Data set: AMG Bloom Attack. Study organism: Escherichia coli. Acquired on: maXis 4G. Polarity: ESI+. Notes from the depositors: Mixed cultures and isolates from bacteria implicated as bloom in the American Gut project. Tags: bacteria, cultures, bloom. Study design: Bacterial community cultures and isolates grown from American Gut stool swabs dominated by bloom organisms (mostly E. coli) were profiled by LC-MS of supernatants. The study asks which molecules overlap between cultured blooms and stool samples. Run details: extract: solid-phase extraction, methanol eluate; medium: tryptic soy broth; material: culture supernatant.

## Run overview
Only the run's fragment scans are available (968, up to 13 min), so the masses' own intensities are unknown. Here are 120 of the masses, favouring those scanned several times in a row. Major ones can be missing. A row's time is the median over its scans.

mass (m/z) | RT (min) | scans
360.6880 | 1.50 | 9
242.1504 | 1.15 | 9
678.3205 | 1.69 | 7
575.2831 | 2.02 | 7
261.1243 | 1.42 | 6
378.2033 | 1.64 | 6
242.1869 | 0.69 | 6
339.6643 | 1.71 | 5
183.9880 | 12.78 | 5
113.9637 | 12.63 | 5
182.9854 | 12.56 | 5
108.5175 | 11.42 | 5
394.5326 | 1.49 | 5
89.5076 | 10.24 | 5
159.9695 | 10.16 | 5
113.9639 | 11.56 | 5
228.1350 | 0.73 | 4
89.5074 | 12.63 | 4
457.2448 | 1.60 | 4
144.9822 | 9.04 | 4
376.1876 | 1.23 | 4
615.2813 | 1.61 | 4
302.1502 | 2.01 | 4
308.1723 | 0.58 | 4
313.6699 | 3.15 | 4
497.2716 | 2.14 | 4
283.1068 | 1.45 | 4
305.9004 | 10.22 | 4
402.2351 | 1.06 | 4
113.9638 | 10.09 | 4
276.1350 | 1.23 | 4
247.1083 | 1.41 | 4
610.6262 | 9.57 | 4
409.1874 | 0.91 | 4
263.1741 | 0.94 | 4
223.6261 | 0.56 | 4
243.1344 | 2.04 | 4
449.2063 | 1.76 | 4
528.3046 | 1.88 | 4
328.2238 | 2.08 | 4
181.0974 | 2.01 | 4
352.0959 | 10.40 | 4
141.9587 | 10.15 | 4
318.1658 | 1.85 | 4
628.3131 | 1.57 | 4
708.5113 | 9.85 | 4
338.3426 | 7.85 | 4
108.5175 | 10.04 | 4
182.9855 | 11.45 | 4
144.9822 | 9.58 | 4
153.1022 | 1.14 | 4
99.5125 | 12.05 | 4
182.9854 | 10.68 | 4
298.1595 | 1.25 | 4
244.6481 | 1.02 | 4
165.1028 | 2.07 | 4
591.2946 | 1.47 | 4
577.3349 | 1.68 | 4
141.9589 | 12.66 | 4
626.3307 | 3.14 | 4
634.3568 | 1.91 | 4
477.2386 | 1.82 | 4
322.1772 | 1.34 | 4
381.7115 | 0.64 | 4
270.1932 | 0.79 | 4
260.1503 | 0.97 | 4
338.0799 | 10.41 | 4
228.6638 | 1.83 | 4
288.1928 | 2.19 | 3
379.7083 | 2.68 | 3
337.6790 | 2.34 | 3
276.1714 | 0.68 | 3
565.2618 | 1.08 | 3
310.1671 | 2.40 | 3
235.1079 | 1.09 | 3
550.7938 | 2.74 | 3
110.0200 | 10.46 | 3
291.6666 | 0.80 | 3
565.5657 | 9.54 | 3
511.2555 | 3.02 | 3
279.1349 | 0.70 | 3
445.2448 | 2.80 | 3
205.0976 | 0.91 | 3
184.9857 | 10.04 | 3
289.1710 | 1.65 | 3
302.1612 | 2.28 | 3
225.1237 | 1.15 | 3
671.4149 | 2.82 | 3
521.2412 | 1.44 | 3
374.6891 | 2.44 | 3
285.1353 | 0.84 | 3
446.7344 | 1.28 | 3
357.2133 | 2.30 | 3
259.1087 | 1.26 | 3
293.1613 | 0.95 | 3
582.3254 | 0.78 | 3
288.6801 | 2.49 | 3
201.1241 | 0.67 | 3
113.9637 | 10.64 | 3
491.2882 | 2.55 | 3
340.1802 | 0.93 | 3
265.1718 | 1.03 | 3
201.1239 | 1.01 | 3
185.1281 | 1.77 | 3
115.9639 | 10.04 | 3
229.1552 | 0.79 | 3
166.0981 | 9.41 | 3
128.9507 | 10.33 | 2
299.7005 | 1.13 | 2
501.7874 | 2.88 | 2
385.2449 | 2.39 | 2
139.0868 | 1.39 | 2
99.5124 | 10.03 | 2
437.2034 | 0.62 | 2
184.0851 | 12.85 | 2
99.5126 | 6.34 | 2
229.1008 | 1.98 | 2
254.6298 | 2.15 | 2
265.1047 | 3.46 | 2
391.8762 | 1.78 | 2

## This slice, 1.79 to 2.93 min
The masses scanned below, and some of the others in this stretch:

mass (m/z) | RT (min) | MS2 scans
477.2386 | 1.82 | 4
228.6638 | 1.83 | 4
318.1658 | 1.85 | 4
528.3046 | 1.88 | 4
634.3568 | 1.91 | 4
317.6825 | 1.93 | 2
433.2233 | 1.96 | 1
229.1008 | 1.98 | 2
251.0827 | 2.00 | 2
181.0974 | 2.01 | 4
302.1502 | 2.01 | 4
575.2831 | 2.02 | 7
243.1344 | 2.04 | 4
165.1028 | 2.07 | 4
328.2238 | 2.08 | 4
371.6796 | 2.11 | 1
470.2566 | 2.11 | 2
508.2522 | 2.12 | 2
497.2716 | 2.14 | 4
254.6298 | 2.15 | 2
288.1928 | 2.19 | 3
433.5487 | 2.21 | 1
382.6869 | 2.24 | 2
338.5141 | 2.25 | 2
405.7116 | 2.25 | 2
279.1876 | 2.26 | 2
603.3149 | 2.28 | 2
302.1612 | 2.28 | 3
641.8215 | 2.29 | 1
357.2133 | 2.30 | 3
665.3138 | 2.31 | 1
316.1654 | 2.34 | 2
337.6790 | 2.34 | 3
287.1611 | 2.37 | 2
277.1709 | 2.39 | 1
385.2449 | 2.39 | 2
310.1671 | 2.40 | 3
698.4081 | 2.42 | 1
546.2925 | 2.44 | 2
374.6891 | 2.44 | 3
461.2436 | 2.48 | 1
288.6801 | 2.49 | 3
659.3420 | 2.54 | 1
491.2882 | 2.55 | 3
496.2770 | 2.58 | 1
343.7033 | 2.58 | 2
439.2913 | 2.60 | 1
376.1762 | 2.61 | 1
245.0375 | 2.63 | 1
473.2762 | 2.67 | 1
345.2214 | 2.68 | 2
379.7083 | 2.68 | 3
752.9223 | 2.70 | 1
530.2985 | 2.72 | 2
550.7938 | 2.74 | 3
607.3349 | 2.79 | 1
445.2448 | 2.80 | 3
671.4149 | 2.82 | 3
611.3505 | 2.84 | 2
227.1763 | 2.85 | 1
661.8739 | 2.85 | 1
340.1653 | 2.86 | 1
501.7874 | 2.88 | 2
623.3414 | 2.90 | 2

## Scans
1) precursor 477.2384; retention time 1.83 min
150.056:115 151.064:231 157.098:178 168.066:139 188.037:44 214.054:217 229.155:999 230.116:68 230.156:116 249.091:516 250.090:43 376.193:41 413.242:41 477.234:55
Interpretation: Likely formula C20H36N4O7S ([M+H]+, ion C20H37N4O7S+). Class: Polypeptides.
Peak formulas, by exact mass: 150.056 C8H8NO2+; 157.098 C7H13N2O2+; 168.066 C8H10NO3+; 188.037 C7H10NO3S+; 229.155 C11H21N2O3+; 230.116 C14H16NO2+; 477.234 C20H37N4O7S+ precursor
Candidates for C20H36N4O7S [M+H]+, with the chance of each: CCC(C)C(NC(=O)C1CCCN1C(=O)C(CCS(C)=O)NC(=O)C(N)C(C)O)C(=O)O (in silico): 8%; CC(C)CC(NC(=O)C1CCCN1C(=O)C(CCS(C)=O)NC(=O)C(N)C(C)O)C(=O)O (in silico): 3%; none of these: 89%

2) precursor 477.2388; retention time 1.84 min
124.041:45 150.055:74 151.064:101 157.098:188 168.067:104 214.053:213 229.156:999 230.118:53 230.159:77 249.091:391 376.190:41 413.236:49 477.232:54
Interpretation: Likely formula C20H36N4O7S ([M+H]+, ion C20H37N4O7S+). Class: Polypeptides.
Peak formulas, by exact mass: 150.055 C8H8NO2+; 157.098 C7H13N2O2+; 214.053 C9H12NO3S+; 229.156 C11H21N2O3+; 376.190 C16H30N3O5S+; 413.236 C19H33N4O6+ (CH4OS lost); 477.232 C20H37N4O7S+ precursor
Candidates for C20H36N4O7S [M+H]+, with the chance of each: CCC(C)C(NC(=O)C1CCCN1C(=O)C(CCS(C)=O)NC(=O)C(N)C(C)O)C(=O)O (in silico): 8%; CC(C)CC(NC(=O)C1CCCN1C(=O)C(CCS(C)=O)NC(=O)C(N)C(C)O)C(=O)O (in silico): 3%; none of these: 89%

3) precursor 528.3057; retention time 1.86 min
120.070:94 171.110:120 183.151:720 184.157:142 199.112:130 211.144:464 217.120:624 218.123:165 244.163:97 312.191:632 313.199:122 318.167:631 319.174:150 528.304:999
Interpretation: Likely formula C24H41N5O8 ([M+H]+, ion C24H42N5O8+). Class: Polypeptides.
Peak formulas, by exact mass: 183.151 C10H19N2O+; 199.112 C14H15O+; 211.144 C11H19N2O2+; 244.163 C11H22N3O3+; 312.191 C15H26N3O4+; 528.304 C24H42N5O8+ precursor
Candidates for C24H41N5O8 [M+H]+, with the chance of each: CCC(C)C(NC(=O)C1CCCN1)C(=O)NC(C(=O)N1CCCC1C(=O)NC(C(=O)O)C(C)O)C(C)O (in silico): 8%; CC(C)CC(NC(=O)C1CCCN1)C(=O)NC(C(=O)N1CCCC1C(=O)NC(C(=O)O)C(C)O)C(C)O (in silico): 5%; none of these: 87%

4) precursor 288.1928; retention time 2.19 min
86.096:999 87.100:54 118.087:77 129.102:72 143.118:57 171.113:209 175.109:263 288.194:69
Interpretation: Tentatively Ile-Gly-Val, CCC(C)C(N)C(=O)NCC(=O)NC(C(=O)O)C(C)C or a related isomer (C13H25N3O4, [M+H]+). Class: Polypeptides.
Peak formulas, by exact mass: 86.096 C5H12N+; 118.087 C5H12NO2+; 129.102 C6H13N2O+; 143.118 C7H15N2O+; 171.113 C8H15N2O2+; 175.109 C7H15N2O3+; 288.194 C13H26N3O4+ precursor

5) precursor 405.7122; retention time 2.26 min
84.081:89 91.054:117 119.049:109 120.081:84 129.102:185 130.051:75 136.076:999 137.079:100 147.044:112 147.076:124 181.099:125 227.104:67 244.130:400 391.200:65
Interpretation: Low-mass fragments fit 120.081 C8H10N+, 91.054 C7H7+, 84.081 C5H10N+. Formula: undetermined. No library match.

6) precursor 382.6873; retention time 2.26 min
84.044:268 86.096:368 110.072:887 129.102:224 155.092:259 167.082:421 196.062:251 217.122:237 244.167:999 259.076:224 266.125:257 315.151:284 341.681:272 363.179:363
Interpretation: Low-mass fragments fit 86.096 C5H12N+. Formula: undetermined. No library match.

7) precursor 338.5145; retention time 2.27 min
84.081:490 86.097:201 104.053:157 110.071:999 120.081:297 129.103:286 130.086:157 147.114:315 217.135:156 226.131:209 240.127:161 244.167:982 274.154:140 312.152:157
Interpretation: Low-mass fragments fit 129.103 C6H13N2O+, 86.097 C5H12N+, 84.081 C5H10N+. Formula: undetermined. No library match.

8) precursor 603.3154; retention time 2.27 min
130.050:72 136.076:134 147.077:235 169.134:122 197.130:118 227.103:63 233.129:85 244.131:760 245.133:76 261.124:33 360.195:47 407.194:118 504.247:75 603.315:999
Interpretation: [M+H]+ of C29H42N6O8; probably CC(C)C(N)C(=O)N1CCCC1C(=O)NC(Cc1ccc(O)cc1)C(=O)N1CCCC1C(=O)NC(CCC(N)=O)C(=O)O or a near isomer. Class: Polypeptides.
Peak formulas, by exact mass: 130.050 C5H8NO3+; 136.076 C8H10NO+; 147.077 C5H11N2O3+; 169.134 C9H17N2O+; 197.130 C10H17N2O2+; 233.129 C13H17N2O2+; 261.124 C14H17N2O3+; 603.315 C29H43N6O8+ precursor

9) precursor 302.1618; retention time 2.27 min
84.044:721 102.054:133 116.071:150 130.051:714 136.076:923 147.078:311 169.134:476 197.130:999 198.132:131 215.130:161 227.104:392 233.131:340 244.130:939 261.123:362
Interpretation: Low-mass fragments fit 116.071 C5H10NO2+, 102.054 C4H8NO2+. Formula: undetermined. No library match.

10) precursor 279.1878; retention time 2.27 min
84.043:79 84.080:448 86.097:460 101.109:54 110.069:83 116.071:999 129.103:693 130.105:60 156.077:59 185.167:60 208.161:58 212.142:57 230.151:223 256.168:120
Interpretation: Low-mass fragments fit 116.071 C5H10NO2+, 86.097 C5H12N+, 84.080 C5H10N+. Formula: undetermined. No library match.

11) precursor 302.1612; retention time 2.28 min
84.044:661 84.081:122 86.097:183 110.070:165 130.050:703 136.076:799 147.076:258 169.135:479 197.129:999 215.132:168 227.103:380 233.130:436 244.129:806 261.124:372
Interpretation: Low-mass fragments fit 169.135 C9H17N2O+, 86.097 C5H12N+, 84.081 C5H10N+, 84.044 C4H6NO+. Candidate ion formulas, none certain: C15H20N5O2+, score 0.47. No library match.

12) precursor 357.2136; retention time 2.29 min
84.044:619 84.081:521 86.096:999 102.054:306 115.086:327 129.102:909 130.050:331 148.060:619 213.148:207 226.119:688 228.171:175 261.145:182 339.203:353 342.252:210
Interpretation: Likely formula C16H28N4O5 ([M+H]+, ion C16H29N4O5+).
Peak formulas, by exact mass: 84.044 C4H6NO+; 84.081 C5H10N+; 86.096 C5H12N+; 102.054 C4H8NO2+; 115.086 C5H11N2O+; 129.102 C6H13N2O+; 130.050 C5H8NO3+; 148.060 C5H10NO4+; 213.148 C12H21O3+; 226.119 C10H16N3O3+; 261.145 C11H21N2O5+ (C5H8N2 lost); 339.203 C16H27N4O4+ (H2O lost)

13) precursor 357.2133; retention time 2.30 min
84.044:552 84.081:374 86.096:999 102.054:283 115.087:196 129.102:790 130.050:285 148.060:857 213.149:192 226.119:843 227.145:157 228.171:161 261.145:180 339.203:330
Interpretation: Likely formula C16H28N4O5 ([M+H]+, ion C16H29N4O5+).
Peak formulas, by exact mass: 84.044 C4H6NO+; 84.081 C5H10N+; 86.096 C5H12N+; 102.054 C4H8NO2+; 115.087 C5H11N2O+; 129.102 C6H13N2O+; 130.050 C5H8NO3+; 148.060 C5H10NO4+; 213.149 C12H21O3+; 226.119 C10H16N3O3+; 228.171 C11H22N3O2+; 261.145 C11H21N2O5+ (C5H8N2 lost); 339.203 C16H27N4O4+ (H2O lost)

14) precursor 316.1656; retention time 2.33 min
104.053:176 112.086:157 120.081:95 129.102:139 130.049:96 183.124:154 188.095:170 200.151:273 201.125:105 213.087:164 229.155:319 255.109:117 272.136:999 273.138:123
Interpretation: Tentative composition C17H22N3O3+. This ion alone may not settle the call.
Peak formulas, by exact mass: 112.086 C5H10N3+; 120.081 C8H10N+; 129.102 C6H13N2O+; 130.049 C5H8NO3+; 201.125 C9H17N2O3+; 272.136 C15H18N3O2+ (C2H4O lost)

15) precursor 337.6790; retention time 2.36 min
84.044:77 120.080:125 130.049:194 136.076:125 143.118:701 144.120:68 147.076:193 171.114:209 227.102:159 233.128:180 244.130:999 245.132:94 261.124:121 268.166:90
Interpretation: Low-mass fragments fit 84.044 C4H6NO+. Formula: undetermined. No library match.

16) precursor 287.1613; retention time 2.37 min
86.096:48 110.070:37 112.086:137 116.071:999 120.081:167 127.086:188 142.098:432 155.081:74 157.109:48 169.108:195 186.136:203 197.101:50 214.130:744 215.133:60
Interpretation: Low-mass fragments fit 120.081 C8H10N+, 116.071 C5H10NO2+. Formula: undetermined. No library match.

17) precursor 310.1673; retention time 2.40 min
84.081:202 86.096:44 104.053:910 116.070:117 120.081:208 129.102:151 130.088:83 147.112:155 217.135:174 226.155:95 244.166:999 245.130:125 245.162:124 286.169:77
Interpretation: Tentative composition C16H24NO5+. Possibly formed in the source.

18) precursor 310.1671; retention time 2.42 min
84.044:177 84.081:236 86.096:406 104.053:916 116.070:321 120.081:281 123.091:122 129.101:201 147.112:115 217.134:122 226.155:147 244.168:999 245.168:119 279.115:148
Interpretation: Tentative composition C16H24NO5+. Possibly formed in the source.

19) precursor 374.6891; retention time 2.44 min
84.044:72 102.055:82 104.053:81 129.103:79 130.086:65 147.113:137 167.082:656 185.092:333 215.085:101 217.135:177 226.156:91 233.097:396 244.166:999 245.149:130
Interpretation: Low-mass fragments fit 102.055 C4H8NO2+. Formula: undetermined. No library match.

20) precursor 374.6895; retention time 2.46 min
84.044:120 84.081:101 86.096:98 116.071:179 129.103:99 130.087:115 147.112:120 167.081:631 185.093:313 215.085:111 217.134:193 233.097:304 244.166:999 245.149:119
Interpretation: Low-mass fragments fit 130.087 C6H12NO2+, 116.071 C5H10NO2+, 86.096 C5H12N+, 84.081 C5H10N+. Formula: undetermined. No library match.

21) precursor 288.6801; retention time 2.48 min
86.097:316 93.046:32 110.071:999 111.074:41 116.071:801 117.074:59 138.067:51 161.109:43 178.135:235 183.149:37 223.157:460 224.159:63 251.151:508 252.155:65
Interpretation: Low-mass fragments fit 86.097 C5H12N+. Formula: undetermined. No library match.

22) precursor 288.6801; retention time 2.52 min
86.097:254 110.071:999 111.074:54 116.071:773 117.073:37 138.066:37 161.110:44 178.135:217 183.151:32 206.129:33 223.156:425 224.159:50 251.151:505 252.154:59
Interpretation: Low-mass fragments fit 86.097 C5H12N+. Formula: undetermined. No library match.

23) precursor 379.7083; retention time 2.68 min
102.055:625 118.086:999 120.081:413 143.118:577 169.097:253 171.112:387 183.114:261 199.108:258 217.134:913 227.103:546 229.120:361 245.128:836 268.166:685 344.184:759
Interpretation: Low-mass fragments fit 120.081 C8H10N+, 118.086 C5H12NO2+, 102.055 C4H8NO2+. Formula: undetermined. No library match.

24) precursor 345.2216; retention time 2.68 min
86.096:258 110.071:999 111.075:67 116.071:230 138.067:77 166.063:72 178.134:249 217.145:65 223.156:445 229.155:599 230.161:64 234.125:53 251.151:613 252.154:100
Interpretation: Likely magnesium adduct ion: MgC13H34N2O5Na+.

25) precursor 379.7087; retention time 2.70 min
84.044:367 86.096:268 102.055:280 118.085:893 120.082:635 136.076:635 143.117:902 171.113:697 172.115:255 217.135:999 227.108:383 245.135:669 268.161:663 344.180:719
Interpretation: Low-mass fragments fit 118.085 C5H12NO2+, 102.055 C4H8NO2+, 86.096 C5H12N+, 84.044 C4H6NO+. Formula: undetermined. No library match.

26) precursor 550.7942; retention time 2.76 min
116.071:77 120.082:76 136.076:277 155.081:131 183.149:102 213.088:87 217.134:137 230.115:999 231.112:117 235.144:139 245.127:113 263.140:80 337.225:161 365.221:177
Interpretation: Low-mass fragments fit 116.071 C5H10NO2+. Formula: undetermined. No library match.

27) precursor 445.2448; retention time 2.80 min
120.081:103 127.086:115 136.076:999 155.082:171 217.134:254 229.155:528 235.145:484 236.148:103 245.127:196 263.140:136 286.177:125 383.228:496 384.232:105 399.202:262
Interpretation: Losses from the precursor: C2H6O to 399.202. Low-mass fragments fit 120.081 C8H10N+. Candidate ion formulas, none certain: C23H33N4O5+, score 0.11. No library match.

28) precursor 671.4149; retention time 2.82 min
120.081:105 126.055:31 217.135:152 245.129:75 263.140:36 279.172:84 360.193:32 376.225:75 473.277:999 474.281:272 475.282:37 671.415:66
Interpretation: Tentatively CC(C)CC(NC(=O)C(Cc1ccccc1)NC(=O)C1CCCN1C(=O)C1CCCN1C(=O)C(NC(=O)C(N)C(C)C)C(C)C)C(=O)O or a related isomer (C35H54N6O7, [M+H]+). Class: Polypeptides.
Peak formulas, by exact mass: 120.081 C8H10N+; 217.135 C13H17N2O+; 245.129 C14H17N2O2+; 473.277 C25H37N4O5+; 671.415 C35H55N6O7+ precursor

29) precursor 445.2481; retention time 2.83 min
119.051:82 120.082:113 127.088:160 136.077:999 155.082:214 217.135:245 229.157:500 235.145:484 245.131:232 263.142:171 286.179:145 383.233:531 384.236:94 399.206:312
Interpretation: Losses from the precursor: C2H6O to 399.206. Low-mass fragments fit 127.088 C6H11N2O+. Formula: undetermined. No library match.

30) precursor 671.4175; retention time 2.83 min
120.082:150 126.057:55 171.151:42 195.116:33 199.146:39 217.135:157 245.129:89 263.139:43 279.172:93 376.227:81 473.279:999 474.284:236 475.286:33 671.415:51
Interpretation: Tentatively CC(C)CC(NC(=O)C(Cc1ccccc1)NC(=O)C1CCCN1C(=O)C1CCCN1C(=O)C(NC(=O)C(N)C(C)C)C(C)C)C(=O)O or a related isomer (C35H54N6O7, [M+H]+). Class: Polypeptides.
Peak formulas, by exact mass: 120.082 C8H10N+; 217.135 C13H17N2O+; 263.139 C14H19N2O3+; 376.227 C25H30NO2+; 473.279 C25H37N4O5+; 671.415 C35H55N6O7+ precursor

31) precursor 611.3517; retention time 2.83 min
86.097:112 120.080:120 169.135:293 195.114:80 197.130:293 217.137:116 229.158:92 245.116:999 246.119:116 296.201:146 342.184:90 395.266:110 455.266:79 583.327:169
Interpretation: Low-mass fragments fit 86.097 C5H12N+. Formula: undetermined. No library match.

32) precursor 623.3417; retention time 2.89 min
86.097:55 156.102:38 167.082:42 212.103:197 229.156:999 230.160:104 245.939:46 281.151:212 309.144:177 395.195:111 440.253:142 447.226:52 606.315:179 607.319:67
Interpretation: Likely formula C29H46N6O9 ([M+H]+, ion C29H47N6O9+).
Peak formulas, by exact mass: 86.097 C5H12N+; 167.082 C8H11N2O2+; 212.103 C9H14N3O3+; 229.156 C11H21N2O3+; 395.195 C18H27N4O6+; 606.315 C29H44N5O9+ (NH3 lost)

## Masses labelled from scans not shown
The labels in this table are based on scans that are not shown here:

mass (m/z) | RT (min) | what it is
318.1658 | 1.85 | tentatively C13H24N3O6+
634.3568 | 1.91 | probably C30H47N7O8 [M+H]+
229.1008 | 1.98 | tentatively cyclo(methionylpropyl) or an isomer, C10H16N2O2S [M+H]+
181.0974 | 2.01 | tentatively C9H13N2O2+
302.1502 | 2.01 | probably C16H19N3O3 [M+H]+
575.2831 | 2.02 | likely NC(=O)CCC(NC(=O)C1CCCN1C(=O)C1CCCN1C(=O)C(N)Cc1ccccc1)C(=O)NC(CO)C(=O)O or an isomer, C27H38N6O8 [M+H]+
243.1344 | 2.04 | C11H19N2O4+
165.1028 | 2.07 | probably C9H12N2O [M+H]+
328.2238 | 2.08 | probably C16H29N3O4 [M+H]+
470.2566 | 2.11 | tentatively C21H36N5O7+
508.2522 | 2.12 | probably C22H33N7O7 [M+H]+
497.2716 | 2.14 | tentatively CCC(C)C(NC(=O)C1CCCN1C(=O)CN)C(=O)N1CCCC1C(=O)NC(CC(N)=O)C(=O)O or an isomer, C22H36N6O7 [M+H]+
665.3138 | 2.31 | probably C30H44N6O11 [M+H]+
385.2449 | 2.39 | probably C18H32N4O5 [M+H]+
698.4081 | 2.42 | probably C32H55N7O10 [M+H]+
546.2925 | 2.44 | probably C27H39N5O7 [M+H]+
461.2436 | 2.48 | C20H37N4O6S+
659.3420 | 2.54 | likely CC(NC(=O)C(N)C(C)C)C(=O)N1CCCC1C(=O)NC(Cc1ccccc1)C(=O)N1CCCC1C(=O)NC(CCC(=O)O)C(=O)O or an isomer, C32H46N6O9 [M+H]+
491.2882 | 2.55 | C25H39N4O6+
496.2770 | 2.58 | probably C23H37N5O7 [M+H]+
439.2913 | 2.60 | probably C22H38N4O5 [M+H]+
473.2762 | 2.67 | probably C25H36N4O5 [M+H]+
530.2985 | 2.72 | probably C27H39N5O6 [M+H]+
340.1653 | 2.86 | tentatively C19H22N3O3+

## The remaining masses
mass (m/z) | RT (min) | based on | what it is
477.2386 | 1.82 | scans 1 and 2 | probably C20H36N4O7S [M+H]+
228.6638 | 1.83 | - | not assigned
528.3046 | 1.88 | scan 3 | probably C24H41N5O8 [M+H]+
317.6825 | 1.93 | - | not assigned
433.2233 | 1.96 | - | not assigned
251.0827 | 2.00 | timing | probably [M+Na]+ of the molecule that gives 229.1008 (tentatively cyclo(methionylpropyl) or an isomer)
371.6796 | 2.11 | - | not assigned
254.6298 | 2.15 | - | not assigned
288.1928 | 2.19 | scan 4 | tentatively Ile-Gly-Val or an isomer, C13H25N3O4 [M+H]+
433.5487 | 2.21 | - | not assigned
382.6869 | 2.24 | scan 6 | not assigned
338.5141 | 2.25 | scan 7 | not assigned
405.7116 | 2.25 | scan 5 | not assigned
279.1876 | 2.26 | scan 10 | not assigned
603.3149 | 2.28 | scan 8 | likely CC(C)C(N)C(=O)N1CCCC1C(=O)NC(Cc1ccc(O)cc1)C(=O)N1CCCC1C(=O)NC(CCC(N)=O)C(=O)O or an isomer, C29H42N6O8 [M+H]+
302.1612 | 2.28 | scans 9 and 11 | not assigned
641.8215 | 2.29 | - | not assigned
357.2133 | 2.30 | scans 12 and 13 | probably C16H28N4O5 [M+H]+
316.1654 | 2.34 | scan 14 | tentatively C17H22N3O3+
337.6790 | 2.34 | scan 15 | not assigned
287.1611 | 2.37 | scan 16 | not assigned
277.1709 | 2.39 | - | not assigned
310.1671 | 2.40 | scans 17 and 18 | tentatively C16H24NO5+
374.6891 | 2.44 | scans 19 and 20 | not assigned
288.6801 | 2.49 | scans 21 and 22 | not assigned
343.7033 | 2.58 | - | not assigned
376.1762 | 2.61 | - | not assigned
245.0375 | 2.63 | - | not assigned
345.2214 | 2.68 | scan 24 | probably a magnesium adduct ion
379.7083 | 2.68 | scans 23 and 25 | not assigned
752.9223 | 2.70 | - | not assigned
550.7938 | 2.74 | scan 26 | not assigned
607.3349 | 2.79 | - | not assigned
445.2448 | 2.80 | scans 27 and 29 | not assigned
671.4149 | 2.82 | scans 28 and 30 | tentatively CC(C)CC(NC(=O)C(Cc1ccccc1)NC(=O)C1CCCN1C(=O)C1CCCN1C(=O)C(NC(=O)C(N)C(C)C)C(C)C)C(=O)O or an isomer, C35H54N6O7 [M+H]+
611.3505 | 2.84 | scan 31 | not assigned
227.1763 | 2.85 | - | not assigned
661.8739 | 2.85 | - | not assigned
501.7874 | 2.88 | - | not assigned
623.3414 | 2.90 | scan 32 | probably C29H46N6O9 [M+H]+

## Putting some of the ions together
- At 1.98 min, 2 masses probably come from one molecule, tentatively cyclo(methionylpropyl) or an isomer (C10H16N2O2S): 229.1008 [M+H]+ and 251.0827 [M+Na]+.